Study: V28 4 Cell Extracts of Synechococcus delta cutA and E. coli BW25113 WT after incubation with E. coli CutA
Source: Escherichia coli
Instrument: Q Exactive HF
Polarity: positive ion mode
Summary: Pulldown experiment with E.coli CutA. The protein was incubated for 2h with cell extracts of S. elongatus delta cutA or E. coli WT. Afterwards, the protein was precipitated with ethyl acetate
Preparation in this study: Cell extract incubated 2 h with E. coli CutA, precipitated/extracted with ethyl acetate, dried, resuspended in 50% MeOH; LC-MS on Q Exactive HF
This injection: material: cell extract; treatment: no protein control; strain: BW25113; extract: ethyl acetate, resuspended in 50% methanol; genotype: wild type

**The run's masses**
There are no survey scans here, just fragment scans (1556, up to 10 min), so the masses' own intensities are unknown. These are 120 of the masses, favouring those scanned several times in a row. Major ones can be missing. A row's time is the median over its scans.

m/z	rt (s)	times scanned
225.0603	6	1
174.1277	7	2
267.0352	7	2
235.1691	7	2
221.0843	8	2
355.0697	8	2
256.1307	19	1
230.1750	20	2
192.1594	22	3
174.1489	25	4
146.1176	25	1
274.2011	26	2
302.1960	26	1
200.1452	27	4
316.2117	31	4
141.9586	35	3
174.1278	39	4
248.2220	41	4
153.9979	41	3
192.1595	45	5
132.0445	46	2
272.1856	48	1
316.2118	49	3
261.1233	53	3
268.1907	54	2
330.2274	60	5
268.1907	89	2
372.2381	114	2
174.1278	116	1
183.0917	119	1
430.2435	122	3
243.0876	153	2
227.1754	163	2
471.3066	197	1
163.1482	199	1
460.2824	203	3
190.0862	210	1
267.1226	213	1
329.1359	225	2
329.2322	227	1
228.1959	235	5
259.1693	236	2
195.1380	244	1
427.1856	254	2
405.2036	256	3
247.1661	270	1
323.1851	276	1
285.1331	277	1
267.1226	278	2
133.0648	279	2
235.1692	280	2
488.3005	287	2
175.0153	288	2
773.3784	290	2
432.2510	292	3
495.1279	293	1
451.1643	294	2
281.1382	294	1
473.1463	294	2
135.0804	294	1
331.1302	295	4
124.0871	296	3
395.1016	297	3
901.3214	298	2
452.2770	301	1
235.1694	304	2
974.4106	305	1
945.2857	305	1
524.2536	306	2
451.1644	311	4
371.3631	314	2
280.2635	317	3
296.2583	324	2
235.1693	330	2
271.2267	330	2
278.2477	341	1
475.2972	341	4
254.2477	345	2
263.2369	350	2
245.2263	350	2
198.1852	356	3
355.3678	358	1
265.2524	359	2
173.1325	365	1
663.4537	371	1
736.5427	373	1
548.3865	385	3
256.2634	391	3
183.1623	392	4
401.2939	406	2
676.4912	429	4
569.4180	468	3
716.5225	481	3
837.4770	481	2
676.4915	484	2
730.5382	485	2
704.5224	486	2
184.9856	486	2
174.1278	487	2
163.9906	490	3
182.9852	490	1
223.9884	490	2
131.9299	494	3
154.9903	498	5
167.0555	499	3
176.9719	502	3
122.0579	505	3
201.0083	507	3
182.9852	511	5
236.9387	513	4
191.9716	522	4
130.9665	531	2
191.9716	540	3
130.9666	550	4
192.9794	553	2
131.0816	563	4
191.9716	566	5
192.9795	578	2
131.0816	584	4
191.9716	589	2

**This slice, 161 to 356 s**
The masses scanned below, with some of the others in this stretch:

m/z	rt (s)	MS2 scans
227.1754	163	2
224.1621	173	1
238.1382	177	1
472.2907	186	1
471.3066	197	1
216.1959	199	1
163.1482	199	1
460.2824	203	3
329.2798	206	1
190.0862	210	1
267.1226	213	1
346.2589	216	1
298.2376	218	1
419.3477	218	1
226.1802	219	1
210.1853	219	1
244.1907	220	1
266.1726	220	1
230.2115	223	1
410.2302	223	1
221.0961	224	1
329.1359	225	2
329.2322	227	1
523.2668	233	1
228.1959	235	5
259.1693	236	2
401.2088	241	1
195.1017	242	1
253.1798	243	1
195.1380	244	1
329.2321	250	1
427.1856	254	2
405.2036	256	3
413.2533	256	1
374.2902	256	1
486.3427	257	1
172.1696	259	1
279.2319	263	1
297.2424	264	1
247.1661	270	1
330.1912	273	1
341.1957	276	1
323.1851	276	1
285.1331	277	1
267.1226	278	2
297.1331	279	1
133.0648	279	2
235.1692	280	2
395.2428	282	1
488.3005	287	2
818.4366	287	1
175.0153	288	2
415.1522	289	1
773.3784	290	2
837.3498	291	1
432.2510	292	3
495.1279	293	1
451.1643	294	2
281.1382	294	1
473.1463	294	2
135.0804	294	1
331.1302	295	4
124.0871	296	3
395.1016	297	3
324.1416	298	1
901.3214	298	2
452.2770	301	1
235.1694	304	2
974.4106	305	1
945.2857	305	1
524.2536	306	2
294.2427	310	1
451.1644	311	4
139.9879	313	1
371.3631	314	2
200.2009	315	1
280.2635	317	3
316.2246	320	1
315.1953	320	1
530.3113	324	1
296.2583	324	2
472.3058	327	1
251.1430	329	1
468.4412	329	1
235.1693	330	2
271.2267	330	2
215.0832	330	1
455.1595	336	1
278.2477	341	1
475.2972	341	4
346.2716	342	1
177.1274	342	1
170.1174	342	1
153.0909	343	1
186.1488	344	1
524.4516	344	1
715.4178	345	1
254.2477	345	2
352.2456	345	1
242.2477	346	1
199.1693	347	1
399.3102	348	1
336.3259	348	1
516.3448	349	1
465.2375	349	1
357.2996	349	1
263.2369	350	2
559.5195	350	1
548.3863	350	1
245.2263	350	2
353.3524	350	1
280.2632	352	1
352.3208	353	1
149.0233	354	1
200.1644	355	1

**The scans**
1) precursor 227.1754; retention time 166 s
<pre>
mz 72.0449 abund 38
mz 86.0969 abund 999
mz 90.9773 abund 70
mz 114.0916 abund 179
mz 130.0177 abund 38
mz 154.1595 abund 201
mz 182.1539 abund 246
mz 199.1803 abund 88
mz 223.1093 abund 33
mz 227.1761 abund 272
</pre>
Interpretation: Tentatively Cyclo(L-leucyl-leucyl), CC(C)CC1NC(=O)C(CC(C)C)NC1=O or a related isomer (C12H22N2O2, [M+H]+). (p = 0.50).
Annotated peaks: 86.0969: C5H12N+; 114.0916: C6H12NO+; 154.1595: C10H20N+ loss of C2H3NO2; 182.1539: C11H20NO+ loss of CH3NO; 199.1803: C11H23N2O+ loss of CO; 227.1761: precursor

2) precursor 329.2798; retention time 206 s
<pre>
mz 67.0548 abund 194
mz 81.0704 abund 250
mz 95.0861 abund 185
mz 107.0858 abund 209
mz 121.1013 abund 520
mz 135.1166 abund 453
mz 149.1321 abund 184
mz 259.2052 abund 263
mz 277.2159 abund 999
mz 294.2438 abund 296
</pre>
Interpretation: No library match. No confident formula. Neutral losses: H2O + NH3 to 294.2438. Small ions: 121.1013 C9H13+, 107.0858 C8H11+, 95.0861 C7H11+, 81.0704 C6H9+, 67.0548 C5H7+.

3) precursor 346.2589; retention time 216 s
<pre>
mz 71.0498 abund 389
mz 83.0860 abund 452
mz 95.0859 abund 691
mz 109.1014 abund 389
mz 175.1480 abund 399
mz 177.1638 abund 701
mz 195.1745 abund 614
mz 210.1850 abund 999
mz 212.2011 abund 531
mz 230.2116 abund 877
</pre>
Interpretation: Composition C18H36NO5+; not identified further. (p = 0.93).
Annotated peaks: 71.0498: C4H7O+; 83.0860: C6H11+; 95.0859: C7H11+; 109.1014: C8H13+; 175.1480: C13H19+; 177.1638: C13H21+; 195.1745: C13H23O+; 210.1850: C13H24NO+; 212.2011: C13H26NO+; 230.2116: C13H28NO2+

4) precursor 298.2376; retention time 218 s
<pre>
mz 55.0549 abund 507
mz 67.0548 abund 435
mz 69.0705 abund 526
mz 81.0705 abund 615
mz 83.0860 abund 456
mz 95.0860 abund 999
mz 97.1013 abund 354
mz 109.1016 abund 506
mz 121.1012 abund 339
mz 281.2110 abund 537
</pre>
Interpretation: Level 3: related to FA 18:2;O, with +N -CH (+0.9952 Da). That gives C17H31NO3 ([M+H]+). The scaffold is a hypothesis.
Annotated peaks: 55.0549: C4H7+; 67.0548: C5H7+; 69.0705: C5H9+; 81.0705: C6H9+; 83.0860: C6H11+; 95.0860: C7H11+; 97.1013: C7H13+; 109.1016: C8H13+; 121.1012: C9H13+

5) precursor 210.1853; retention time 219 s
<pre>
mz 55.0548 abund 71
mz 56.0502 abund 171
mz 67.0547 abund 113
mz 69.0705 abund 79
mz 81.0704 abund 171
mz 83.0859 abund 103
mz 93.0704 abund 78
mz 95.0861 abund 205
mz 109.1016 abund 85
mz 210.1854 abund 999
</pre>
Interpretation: Composition C13H24NO+; not identified further. (p = 0.99).
Annotated peaks: 55.0548: C4H7+; 56.0502: C3H6N+; 67.0547: C5H7+; 69.0705: C5H9+; 81.0704: C6H9+; 83.0859: C6H11+; 93.0704: C7H9+; 95.0861: C7H11+; 109.1016: C8H13+; 210.1854: precursor

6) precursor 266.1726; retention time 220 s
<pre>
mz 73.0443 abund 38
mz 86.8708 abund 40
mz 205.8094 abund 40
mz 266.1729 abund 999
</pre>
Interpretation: Composition C13H25NNaO3+; not identified further. Another ion of the same compound would help confirm this.

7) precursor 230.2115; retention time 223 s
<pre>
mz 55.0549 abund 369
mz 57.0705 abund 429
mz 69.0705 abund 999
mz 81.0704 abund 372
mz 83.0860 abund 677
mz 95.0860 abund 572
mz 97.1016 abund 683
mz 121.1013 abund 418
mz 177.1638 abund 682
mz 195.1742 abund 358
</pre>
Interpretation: C13H28NO2+; most likely C13H27NO2 as [M+H]+. No structure assigned. (p = 0.82).
Structure candidates for C13H27NO2 [M+H]+, most likely first: 7% NC(=O)CCCCCCCCCCCCO (in silico); 5% 13-amino-tridecanoic acid, NCCCCCCCCCCCCC(=O)O; 5% 12-aminotridecanoic acid, CC(N)CCCCCCCCCCC(=O)O; 83% something else
Annotated peaks: 55.0549: C4H7+; 57.0705: C4H9+; 69.0705: C5H9+; 81.0704: C6H9+; 83.0860: C6H11+; 95.0860: C7H11+; 97.1016: C7H13+; 121.1013: C9H13+; 177.1638: C13H21+ loss of 2 H2O + NH3; 195.1742: C13H23O+ loss of H2O + NH3

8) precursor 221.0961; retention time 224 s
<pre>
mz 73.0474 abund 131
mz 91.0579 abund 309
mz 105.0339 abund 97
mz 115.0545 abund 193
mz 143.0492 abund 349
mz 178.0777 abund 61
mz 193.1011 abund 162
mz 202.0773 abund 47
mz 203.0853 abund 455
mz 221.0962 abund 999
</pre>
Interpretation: C16H13O+; most likely C16H12O as [M+H]+. No structure assigned. (p = 0.95).
Annotated peaks: 105.0339: C7H5O+; 115.0545: C9H7+; 143.0492: C10H7O+ loss of C6H6; 178.0777: C14H10+•; 193.1011: C15H13+ loss of CO; 202.0773: C16H10+•; 203.0853: C16H11+ loss of H2O; 221.0962: precursor

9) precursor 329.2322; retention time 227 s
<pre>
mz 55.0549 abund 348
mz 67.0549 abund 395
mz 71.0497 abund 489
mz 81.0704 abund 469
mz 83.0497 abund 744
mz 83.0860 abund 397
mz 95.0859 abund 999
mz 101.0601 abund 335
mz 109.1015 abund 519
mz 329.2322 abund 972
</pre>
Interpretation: Composition C18H33O5+; not identified further. (p = 0.99).
Annotated peaks: 55.0549: C4H7+; 67.0549: C5H7+; 71.0497: C4H7O+; 81.0704: C6H9+; 83.0497: C5H7O+; 83.0860: C6H11+; 95.0859: C7H11+; 101.0601: C5H9O2+; 109.1015: C8H13+; 329.2322: precursor

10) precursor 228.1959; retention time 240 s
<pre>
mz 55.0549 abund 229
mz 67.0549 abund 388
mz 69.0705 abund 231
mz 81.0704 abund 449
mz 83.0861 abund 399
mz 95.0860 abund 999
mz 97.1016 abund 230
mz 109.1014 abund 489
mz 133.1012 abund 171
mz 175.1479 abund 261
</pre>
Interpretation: Composition C13H26NO2+; not identified further. (p = 1.00).
Annotated peaks: 55.0549: C4H7+; 67.0549: C5H7+; 69.0705: C5H9+; 81.0704: C6H9+; 83.0861: C6H11+; 95.0860: C7H11+; 97.1016: C7H13+; 109.1014: C8H13+; 133.1012: C10H13+; 175.1479: C13H19+ loss of 2 H2O + NH3

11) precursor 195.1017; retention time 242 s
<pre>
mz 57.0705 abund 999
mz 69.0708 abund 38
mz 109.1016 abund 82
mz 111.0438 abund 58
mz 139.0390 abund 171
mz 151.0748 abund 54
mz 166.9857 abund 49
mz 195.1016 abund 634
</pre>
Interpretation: C11H15O3+; most likely C11H14O3 as [M+H]+. No structure assigned. (p = 0.93).
Annotated peaks: 57.0705: C4H9+; 109.1016: C8H13+ loss of C3H2O3; 111.0438: C6H7O2+ loss of C5H8O; 139.0390: C7H7O3+ loss of C4H8; 151.0748: C9H11O2+ loss of C2H4O; 195.1016: precursor

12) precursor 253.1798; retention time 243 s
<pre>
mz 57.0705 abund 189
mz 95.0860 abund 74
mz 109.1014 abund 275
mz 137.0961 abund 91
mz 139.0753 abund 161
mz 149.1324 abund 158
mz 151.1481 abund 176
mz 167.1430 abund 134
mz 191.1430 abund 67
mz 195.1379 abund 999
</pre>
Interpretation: C15H25O3+; most likely C15H24O3 as [M+H]+. No structure assigned. (p = 0.93).
Annotated peaks: 57.0705: C4H9+; 95.0860: C7H11+; 109.1014: C8H13+; 137.0961: C9H13O+; 139.0753: C8H11O2+; 149.1324: C11H17+; 151.1481: C11H19+; 167.1430: C11H19O+ loss of C4H6O2; 191.1430: C13H19O+ loss of C2H6O2; 195.1379: C12H19O2+ loss of C3H6O

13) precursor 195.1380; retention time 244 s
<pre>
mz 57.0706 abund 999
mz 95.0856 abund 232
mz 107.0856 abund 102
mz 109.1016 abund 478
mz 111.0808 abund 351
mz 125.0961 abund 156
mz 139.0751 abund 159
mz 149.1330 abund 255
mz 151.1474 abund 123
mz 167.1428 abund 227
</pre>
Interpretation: Composition C12H19O2+; not identified further. (p = 1.00).
Annotated peaks: 57.0706: C4H9+; 95.0856: C7H11+; 107.0856: C8H11+ loss of C4H8O2; 109.1016: C8H13+ loss of C4H6O2; 111.0808: C7H11O+ loss of C5H8O; 125.0961: C8H13O+ loss of C4H6O; 139.0751: C8H11O2+ loss of C4H8; 149.1330: C11H17+ loss of CH2O2; 167.1428: C11H19O+ loss of CO

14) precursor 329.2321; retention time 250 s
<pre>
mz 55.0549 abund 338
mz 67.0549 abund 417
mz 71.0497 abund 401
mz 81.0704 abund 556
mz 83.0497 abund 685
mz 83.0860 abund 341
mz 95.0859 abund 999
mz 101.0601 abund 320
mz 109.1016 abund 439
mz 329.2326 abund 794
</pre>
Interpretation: Composition C18H33O5+; not identified further. (p = 0.99).
Annotated peaks: 55.0549: C4H7+; 67.0549: C5H7+; 71.0497: C4H7O+; 81.0704: C6H9+; 83.0497: C5H7O+; 83.0860: C6H11+; 95.0859: C7H11+; 101.0601: C5H9O2+; 109.1016: C8H13+; 329.2326: precursor

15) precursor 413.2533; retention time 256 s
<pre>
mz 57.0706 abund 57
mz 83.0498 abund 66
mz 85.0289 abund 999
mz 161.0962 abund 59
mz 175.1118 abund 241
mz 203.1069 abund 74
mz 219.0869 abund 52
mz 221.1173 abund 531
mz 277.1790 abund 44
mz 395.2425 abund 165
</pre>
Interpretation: Ion formula probably C22H37O7+. (p = 0.83).
Annotated peaks: 57.0706: C4H9+; 83.0498: C5H7O+; 85.0289: C4H5O2+; 161.0962: C11H13O+; 175.1118: C12H15O+; 203.1069: C13H15O2+; 219.0869: C9H15O6+; 221.1173: C13H17O3+

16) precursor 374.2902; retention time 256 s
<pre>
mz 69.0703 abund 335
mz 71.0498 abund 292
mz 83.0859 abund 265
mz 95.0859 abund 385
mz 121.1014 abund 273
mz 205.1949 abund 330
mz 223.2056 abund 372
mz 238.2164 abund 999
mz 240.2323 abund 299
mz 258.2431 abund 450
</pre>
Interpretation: Ion formula probably C20H40NO5+. (p = 0.70).
Annotated peaks: 69.0703: C5H9+; 71.0498: C4H7O+; 83.0859: C6H11+; 95.0859: C7H11+; 121.1014: C9H13+; 205.1949: C15H25+; 223.2056: C15H27O+; 238.2164: C15H28NO+; 240.2323: C15H30NO+; 258.2431: C15H32NO2+

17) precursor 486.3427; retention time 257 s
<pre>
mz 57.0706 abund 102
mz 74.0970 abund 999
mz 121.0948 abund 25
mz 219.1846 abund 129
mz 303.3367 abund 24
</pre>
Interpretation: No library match. Candidate ion formulas, none certain: C26H48NO7+ 0.27. Small ions: 74.0970 C4H12N+.

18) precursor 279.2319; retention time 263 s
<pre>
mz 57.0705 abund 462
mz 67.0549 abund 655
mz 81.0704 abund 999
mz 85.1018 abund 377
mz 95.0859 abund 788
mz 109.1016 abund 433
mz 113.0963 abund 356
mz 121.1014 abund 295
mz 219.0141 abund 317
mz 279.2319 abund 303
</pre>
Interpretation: Composition C18H31O2+; not identified further. (p = 1.00).
Annotated peaks: 57.0705: C4H9+; 67.0549: C5H7+; 81.0704: C6H9+; 85.1018: C6H13+; 95.0859: C7H11+; 109.1016: C8H13+; 113.0963: C7H13O+; 121.1014: C9H13+; 279.2319: precursor

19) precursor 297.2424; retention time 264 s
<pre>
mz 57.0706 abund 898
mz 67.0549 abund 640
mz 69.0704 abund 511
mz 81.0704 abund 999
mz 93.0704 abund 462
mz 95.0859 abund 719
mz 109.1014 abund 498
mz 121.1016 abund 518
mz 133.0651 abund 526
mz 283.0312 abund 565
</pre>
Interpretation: Tentatively the lipid FA 18:1;O2 (C18H34O4, [M+H-H2O]+). (p = 0.51).
Annotated peaks: 57.0706: C4H9+; 67.0549: C5H7+; 69.0704: C5H9+; 81.0704: C6H9+; 93.0704: C7H9+; 95.0859: C7H11+; 109.1014: C8H13+; 121.1016: C9H13+; 133.0651: C9H9O+

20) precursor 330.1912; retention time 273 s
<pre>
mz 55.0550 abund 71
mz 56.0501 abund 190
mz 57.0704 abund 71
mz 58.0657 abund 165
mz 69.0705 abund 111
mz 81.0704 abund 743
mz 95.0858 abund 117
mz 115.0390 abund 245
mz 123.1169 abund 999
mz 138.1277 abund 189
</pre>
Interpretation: Composition C16H28NO6+; not identified further. (p = 1.00). Likely class: Fatty Acyls.
Annotated peaks: 55.0550: C4H7+; 56.0501: C3H6N+; 57.0704: C4H9+; 58.0657: C3H8N+; 69.0705: C5H9+; 81.0704: C6H9+; 95.0858: C7H11+; 115.0390: C5H7O3+; 123.1169: C9H15+; 138.1277: C9H16N+

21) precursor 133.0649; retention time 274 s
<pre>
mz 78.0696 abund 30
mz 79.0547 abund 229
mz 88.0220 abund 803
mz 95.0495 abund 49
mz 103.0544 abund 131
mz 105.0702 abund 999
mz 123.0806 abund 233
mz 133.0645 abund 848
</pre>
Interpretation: Composition C9H9O+; not identified further. May be an in-source fragment. (p = 1.00).
Annotated peaks: 79.0547: C6H7+ loss of C3H2O; 95.0495: C6H7O+ loss of C3H2; 103.0544: C8H7+ loss of CH2O; 105.0702: C8H9+ loss of CO; 133.0645: precursor

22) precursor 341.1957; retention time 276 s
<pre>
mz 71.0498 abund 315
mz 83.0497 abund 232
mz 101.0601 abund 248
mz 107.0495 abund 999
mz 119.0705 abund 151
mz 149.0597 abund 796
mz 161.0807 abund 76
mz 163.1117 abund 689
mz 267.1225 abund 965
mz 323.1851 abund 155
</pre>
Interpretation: Composition C18H29O6+; not identified further. (p = 1.00).
Annotated peaks: 71.0498: C4H7O+; 83.0497: C5H7O+; 101.0601: C5H9O2+; 107.0495: C7H7O+; 119.0705: C5H11O3+; 149.0597: C9H9O2+; 161.0807: C7H13O4+; 163.1117: C11H15O+; 267.1225: C14H19O5+ loss of C4H10O

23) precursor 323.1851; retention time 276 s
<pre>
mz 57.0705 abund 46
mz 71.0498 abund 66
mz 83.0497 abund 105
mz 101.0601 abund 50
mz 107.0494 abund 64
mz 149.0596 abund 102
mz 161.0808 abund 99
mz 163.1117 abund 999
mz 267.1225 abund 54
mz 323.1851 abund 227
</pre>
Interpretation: Ion formula probably C18H27O5+. (p = 0.60).
Annotated peaks: 57.0705: C4H9+; 71.0498: C4H7O+; 83.0497: C5H7O+; 101.0601: C5H9O2+; 107.0494: C7H7O+; 149.0596: C9H9O2+; 161.0808: C7H13O4+; 163.1117: C11H15O+; 267.1225: C14H19O5+ loss of C4H8; 323.1851: precursor

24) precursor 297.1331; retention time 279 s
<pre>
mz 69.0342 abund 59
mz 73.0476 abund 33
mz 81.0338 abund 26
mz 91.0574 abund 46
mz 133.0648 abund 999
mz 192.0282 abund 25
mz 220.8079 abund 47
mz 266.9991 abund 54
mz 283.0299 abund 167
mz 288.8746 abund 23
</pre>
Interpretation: C15H21O6+; most likely C15H20O6 as [M+H]+. No structure assigned. (p = 0.93).
Annotated peaks: 69.0342: C4H5O+; 133.0648: C9H9O+

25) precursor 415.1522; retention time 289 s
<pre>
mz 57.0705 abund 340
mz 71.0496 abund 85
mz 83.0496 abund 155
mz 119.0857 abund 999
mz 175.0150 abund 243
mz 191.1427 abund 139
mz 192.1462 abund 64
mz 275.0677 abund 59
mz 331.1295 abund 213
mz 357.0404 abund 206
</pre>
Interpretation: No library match. No confident formula. Small ions: 119.0857 C9H11+, 83.0496 C5H7O+, 71.0496 C4H7O+.

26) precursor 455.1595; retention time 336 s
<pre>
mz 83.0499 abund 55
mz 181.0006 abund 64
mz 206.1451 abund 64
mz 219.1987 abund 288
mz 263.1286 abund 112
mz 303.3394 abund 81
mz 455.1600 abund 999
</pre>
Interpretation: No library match. Candidate ion formulas, none certain: C19H27N4O7S+ 0.12.

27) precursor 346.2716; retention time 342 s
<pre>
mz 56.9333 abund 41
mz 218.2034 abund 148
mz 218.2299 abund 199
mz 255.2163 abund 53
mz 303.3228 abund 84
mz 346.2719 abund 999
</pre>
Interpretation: Composition C20H37NNaO2+; not identified further. Another ion of the same compound would help confirm this.

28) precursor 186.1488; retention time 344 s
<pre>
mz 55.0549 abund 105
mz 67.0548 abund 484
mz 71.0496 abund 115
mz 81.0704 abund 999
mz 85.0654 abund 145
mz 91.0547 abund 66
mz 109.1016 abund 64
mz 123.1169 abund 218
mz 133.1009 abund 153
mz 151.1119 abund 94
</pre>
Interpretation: C10H20NO2+; most likely C10H16O2 as [M+NH4]+. No structure assigned. (p = 0.77).
Annotated peaks: 55.0549: C4H7+; 67.0548: C5H7+; 71.0496: C4H7O+; 81.0704: C6H9+; 85.0654: C5H9O+; 91.0547: C7H7+; 109.1016: C8H13+ loss of C2H7NO2; 123.1169: C9H15+ loss of CH5NO2; 133.1009: C10H13+ loss of 2 H2O + NH3; 151.1119: C10H15O+ loss of H2O + NH3

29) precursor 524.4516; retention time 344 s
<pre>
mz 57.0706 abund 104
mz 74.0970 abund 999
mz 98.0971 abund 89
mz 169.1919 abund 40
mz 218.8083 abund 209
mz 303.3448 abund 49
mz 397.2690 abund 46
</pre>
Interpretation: Composition C28H62NO7+; not identified further. This scan alone may not settle the call. (p = 0.90).
Annotated peaks: 57.0706: C4H9+

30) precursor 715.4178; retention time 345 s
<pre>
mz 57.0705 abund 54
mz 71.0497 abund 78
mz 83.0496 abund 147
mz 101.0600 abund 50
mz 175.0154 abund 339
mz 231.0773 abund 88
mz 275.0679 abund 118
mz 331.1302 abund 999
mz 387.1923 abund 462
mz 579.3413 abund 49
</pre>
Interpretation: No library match. No confident formula. Small ions: 101.0600 C5H9O2+, 83.0496 C5H7O+, 71.0497 C4H7O+, 57.0705 C4H9+.

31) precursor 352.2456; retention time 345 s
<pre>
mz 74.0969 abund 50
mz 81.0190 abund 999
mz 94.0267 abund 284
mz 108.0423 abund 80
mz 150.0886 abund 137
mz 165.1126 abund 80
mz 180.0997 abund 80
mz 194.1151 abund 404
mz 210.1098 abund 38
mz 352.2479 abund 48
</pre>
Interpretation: C18H35NNaO4+; most likely C18H35NO4 as [M+Na]+. No structure assigned. (p = 0.77).
Structure candidates for C18H35NO4 [M+Na]+, most likely first: 19% CCCCCCCCC1OOC(CCCCCCCC(N)=O)O1 (in silico); 81% something else
Annotated peaks: 74.0969: C4H12N+; 94.0267: C3H5NNaO+; 108.0423: C4H7NNaO+; 150.0886: C7H13NNaO+; 165.1126: C7H17O4+; 180.0997: C8H15NNaO2+; 194.1151: C9H17NNaO2+; 352.2479: precursor

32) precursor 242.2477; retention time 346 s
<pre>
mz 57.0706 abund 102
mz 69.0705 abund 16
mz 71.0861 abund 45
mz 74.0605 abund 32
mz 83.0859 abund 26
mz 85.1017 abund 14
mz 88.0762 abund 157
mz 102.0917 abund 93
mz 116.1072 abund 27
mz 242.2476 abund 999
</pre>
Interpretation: Tentatively Pentadecanamide, CCCCCCCCCCCCCCC(N)=O or a related isomer (C15H31NO, [M+H]+). (p = 0.53). Likely class: Fatty Acyls.
Structure candidates for C15H31NO [M+H]+, most likely first: 29% Pentadecanamide, CCCCCCCCCCCCCCC(N)=O; 71% something else
Annotated peaks: 57.0706: C4H9+; 69.0705: C5H9+; 71.0861: C5H11+; 74.0605: C3H8NO+; 83.0859: C6H11+; 85.1017: C6H13+; 88.0762: C4H10NO+; 102.0917: C5H12NO+; 116.1072: C6H14NO+; 242.2476: precursor

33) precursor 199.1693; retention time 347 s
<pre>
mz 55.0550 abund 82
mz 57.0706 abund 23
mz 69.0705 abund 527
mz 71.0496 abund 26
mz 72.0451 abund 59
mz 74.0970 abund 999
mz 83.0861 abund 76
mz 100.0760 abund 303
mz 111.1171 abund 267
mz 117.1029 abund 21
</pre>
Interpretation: Composition C12H23O2+; not identified further. Much of the strong signal is not assigned to this ion.

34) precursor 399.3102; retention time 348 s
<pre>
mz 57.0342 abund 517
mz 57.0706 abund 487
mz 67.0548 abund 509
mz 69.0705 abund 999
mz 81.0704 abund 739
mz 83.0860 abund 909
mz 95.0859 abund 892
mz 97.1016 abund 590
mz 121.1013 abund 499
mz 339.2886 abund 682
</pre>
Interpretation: Ion formula probably C23H43O5+.
Annotated peaks: 57.0342: C3H5O+; 57.0706: C4H9+; 67.0548: C5H7+; 69.0705: C5H9+; 81.0704: C6H9+; 83.0860: C6H11+; 95.0859: C7H11+; 97.1016: C7H13+; 121.1013: C9H13+

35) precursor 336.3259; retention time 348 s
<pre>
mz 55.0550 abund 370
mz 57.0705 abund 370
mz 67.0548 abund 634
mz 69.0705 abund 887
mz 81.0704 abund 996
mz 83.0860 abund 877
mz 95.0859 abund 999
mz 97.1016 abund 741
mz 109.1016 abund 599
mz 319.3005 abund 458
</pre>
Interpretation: Tentatively the lipid FA 22:2 amide (C22H41NO, [M+H]+). (p = 0.61).
Annotated peaks: 55.0550: C4H7+; 57.0705: C4H9+; 67.0548: C5H7+; 69.0705: C5H9+; 81.0704: C6H9+; 83.0860: C6H11+; 95.0859: C7H11+; 97.1016: C7H13+; 109.1016: C8H13+; 319.3005: C22H39O+ loss of NH3

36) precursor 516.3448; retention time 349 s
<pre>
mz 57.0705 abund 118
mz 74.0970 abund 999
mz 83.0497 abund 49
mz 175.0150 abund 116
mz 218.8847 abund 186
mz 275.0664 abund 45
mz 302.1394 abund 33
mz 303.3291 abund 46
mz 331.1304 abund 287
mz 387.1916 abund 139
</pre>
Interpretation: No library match. No confident formula. Small ions: 74.0970 C4H12N+, 57.0705 C4H9+.

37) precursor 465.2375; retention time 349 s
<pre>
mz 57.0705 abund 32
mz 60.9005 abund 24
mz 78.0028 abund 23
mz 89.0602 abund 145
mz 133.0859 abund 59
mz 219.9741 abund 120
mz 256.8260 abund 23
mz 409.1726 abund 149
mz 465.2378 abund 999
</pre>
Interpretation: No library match. No confident formula. Small ions: 133.0859 C6H13O3+, 89.0602 C4H9O2+.

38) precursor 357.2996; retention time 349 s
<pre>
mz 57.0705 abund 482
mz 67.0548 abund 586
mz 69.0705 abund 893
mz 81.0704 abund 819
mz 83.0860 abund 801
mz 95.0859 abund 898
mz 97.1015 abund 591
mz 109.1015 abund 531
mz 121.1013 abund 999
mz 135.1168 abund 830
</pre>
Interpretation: Tentatively the lipid MG 18:1 (C21H40O4, [M+H]+). (p = 0.51).
Annotated peaks: 57.0705: C4H9+; 67.0548: C5H7+; 69.0705: C5H9+; 81.0704: C6H9+; 83.0860: C6H11+; 95.0859: C7H11+; 97.1015: C7H13+; 109.1015: C8H13+; 121.1013: C9H13+; 135.1168: C10H15+

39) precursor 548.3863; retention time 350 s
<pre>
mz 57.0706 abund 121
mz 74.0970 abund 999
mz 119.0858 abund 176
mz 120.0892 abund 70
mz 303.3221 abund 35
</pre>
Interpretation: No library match. No confident formula. Small ions: 119.0858 C9H11+, 74.0970 C4H12N+.

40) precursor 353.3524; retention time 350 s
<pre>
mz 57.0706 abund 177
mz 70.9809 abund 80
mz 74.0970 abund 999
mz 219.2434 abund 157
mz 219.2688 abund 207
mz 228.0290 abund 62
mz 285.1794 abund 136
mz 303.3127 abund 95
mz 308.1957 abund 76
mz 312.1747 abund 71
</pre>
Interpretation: Tentatively the lipid FA 22:2 amide (C22H41NO, [M+NH4]+). Another ion of the same compound would help confirm this. (p = 0.51).
Annotated peaks: 57.0706: C4H9+; 74.0970: C4H12N+

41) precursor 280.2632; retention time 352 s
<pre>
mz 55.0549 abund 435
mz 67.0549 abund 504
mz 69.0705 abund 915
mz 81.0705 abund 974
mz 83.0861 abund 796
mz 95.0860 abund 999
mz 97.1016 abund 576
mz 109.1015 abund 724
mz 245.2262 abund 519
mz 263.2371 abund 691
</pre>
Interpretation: Tentatively the lipid FA 18:2 amide (C18H33NO, [M+H]+). (p = 0.66).
Annotated peaks: 55.0549: C4H7+; 67.0549: C5H7+; 69.0705: C5H9+; 81.0705: C6H9+; 83.0861: C6H11+; 95.0860: C7H11+; 97.1016: C7H13+; 109.1015: C8H13+; 245.2262: C18H29+ loss of H2O + NH3; 263.2371: C18H31O+ loss of NH3

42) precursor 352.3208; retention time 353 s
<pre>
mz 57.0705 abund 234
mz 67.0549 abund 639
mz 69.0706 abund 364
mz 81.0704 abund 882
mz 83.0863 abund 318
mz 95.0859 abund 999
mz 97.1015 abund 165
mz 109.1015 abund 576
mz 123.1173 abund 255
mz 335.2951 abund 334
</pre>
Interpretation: Tentatively the lipid FA 22:3 (C22H38O2, [M+NH4]+). (p = 0.50).
Annotated peaks: 57.0705: C4H9+; 67.0549: C5H7+; 69.0706: C5H9+; 81.0704: C6H9+; 83.0863: C6H11+; 95.0859: C7H11+; 97.1015: C7H13+; 109.1015: C8H13+; 123.1173: C9H15+; 335.2951: C22H39O2+ loss of NH3

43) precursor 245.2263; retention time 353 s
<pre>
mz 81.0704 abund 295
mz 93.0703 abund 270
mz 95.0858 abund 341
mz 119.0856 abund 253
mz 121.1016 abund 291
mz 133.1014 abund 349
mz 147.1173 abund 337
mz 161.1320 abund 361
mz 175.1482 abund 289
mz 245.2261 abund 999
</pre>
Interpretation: Composition C18H29+; not identified further. May be an in-source fragment. (p = 1.00).
Annotated peaks: 81.0704: C6H9+; 93.0703: C7H9+; 95.0858: C7H11+; 119.0856: C9H11+; 121.1016: C9H13+; 133.1014: C10H13+; 147.1173: C11H15+ loss of C7H14; 161.1320: C12H17+ loss of C6H12; 175.1482: C13H19+ loss of C5H10; 245.2261: precursor

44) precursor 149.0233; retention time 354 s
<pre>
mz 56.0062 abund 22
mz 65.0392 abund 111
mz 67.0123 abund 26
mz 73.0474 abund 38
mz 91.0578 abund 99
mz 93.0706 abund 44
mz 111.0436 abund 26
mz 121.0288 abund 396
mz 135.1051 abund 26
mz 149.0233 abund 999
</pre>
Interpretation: Composition C8H5O3+; not identified further. (p = 1.00).
Annotated peaks: 65.0392: C5H5+ loss of C3O3; 121.0288: C7H5O2+ loss of CO; 149.0233: precursor

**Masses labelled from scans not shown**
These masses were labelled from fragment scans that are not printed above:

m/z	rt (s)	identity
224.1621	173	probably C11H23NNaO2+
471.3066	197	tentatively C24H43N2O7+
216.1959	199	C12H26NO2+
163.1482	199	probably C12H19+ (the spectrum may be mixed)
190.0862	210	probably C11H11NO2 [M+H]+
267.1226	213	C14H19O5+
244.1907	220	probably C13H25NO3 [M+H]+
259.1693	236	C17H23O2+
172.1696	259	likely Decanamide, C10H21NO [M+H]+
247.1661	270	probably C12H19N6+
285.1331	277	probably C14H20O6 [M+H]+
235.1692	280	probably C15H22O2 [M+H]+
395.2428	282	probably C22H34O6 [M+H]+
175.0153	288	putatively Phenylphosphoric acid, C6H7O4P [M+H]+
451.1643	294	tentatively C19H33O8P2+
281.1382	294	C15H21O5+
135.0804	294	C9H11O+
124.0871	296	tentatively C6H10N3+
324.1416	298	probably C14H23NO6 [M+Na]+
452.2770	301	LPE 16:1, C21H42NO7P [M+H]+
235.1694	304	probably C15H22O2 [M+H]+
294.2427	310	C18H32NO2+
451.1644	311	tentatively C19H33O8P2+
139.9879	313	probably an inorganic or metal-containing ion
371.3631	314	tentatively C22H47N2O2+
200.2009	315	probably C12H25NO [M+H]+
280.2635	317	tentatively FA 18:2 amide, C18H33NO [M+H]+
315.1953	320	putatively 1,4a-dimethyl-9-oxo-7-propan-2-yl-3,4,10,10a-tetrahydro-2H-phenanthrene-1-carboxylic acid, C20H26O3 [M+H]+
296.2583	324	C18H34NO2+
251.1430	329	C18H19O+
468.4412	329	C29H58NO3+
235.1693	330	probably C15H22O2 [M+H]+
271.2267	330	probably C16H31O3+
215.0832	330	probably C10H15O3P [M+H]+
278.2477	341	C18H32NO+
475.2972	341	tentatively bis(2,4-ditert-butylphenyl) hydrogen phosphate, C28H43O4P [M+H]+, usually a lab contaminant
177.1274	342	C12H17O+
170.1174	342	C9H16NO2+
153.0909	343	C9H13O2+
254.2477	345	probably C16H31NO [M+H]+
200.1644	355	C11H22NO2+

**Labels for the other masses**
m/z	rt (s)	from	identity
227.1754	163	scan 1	tentatively Cyclo(L-leucyl-leucyl) or an isomer, C12H22N2O2 [M+H]+
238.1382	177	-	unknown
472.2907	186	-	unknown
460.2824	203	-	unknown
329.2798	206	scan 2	unknown
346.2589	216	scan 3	C18H36NO5+
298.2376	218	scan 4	probably C17H31NO3 [M+H]+
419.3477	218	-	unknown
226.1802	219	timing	probably [M+H-H2O]+ of the molecule that gives 244.1907 (C13H25NO3)
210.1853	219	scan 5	C13H24NO+
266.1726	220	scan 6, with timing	probably [M+Na]+ of the molecule that gives 244.1907 (C13H25NO3)
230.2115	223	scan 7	probably C13H27NO2 [M+H]+
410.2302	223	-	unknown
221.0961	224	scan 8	probably C16H12O [M+H]+
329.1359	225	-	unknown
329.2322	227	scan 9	C18H33O5+
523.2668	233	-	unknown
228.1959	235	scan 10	C13H26NO2+
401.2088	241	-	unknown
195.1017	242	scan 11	probably C11H14O3 [M+H]+
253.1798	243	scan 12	probably C15H24O3 [M+H]+
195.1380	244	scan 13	C12H19O2+
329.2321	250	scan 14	C18H33O5+
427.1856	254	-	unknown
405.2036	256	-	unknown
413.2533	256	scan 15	tentatively C22H37O7+
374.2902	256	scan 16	tentatively C20H40NO5+
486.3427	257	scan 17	unknown
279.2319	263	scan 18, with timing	probably [M+H-2H2O]+ of the molecule that gives 297.2424 (tentatively FA 18:1;O2)
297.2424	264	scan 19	tentatively FA 18:1;O2, C18H34O4 [M+H-H2O]+
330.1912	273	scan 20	C16H28NO6+
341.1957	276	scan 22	C18H29O6+
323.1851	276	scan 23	tentatively C18H27O5+
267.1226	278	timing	probably [M+H-H2O]+ of the molecule that gives 285.1331 (C14H20O6)
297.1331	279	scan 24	probably C15H20O6 [M+H]+
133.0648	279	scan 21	C9H9O+
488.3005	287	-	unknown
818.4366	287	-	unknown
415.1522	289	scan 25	unknown
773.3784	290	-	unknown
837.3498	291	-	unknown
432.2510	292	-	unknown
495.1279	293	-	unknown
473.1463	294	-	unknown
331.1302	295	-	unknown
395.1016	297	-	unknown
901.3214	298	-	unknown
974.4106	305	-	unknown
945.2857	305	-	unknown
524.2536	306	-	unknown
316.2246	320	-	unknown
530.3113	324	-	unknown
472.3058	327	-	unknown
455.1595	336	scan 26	unknown
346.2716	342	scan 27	probably C20H37NNaO2+
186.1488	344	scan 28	probably C10H16O2 [M+NH4]+
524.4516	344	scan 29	probably C28H62NO7+
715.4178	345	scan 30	unknown
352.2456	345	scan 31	probably C18H35NO4 [M+Na]+
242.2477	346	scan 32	tentatively Pentadecanamide or an isomer, C15H31NO [M+H]+
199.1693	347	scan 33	probably C12H23O2+ (the spectrum may be mixed)
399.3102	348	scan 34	tentatively C23H43O5+
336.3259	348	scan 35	tentatively FA 22:2 amide, C22H41NO [M+H]+, usually a lab contaminant
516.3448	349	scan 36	unknown
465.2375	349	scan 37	unknown
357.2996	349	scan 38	tentatively MG 18:1, C21H40O4 [M+H]+
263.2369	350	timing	probably [M+H-NH3]+ of the molecule that gives 280.2632 (tentatively FA 18:2 amide)
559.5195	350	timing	probably [2M+H]+ of the molecule that gives 280.2632 (tentatively FA 18:2 amide)
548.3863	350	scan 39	unknown
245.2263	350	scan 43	C18H29+
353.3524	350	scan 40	tentatively FA 22:2 amide, C22H41NO [M+NH4]+, usually a lab contaminant
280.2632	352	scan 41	tentatively FA 18:2 amide, C18H33NO [M+H]+
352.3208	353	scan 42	tentatively FA 22:3, C22H38O2 [M+NH4]+
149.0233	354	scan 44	C8H5O3+

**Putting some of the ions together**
- At 220 s, 3 masses probably come from one molecule, C13H25NO3: 244.1907 [M+H]+, 266.1726 [M+Na]+ and 226.1802 [M+H-H2O]+.
- At 264 s, 2 masses probably come from one molecule, tentatively FA 18:1;O2 (C18H34O4): 297.2424 [M+H-H2O]+ and 279.2319 [M+H-2H2O]+.
- At 277 s, 2 masses probably come from one molecule, C14H20O6: 285.1331 [M+H]+ and 267.1226 [M+H-H2O]+.
- At 352 s, 3 masses probably come from one molecule, tentatively FA 18:2 amide (C18H33NO): 280.2632 [M+H]+, 559.5195 [2M+H]+ and 263.2369 [M+H-NH3]+.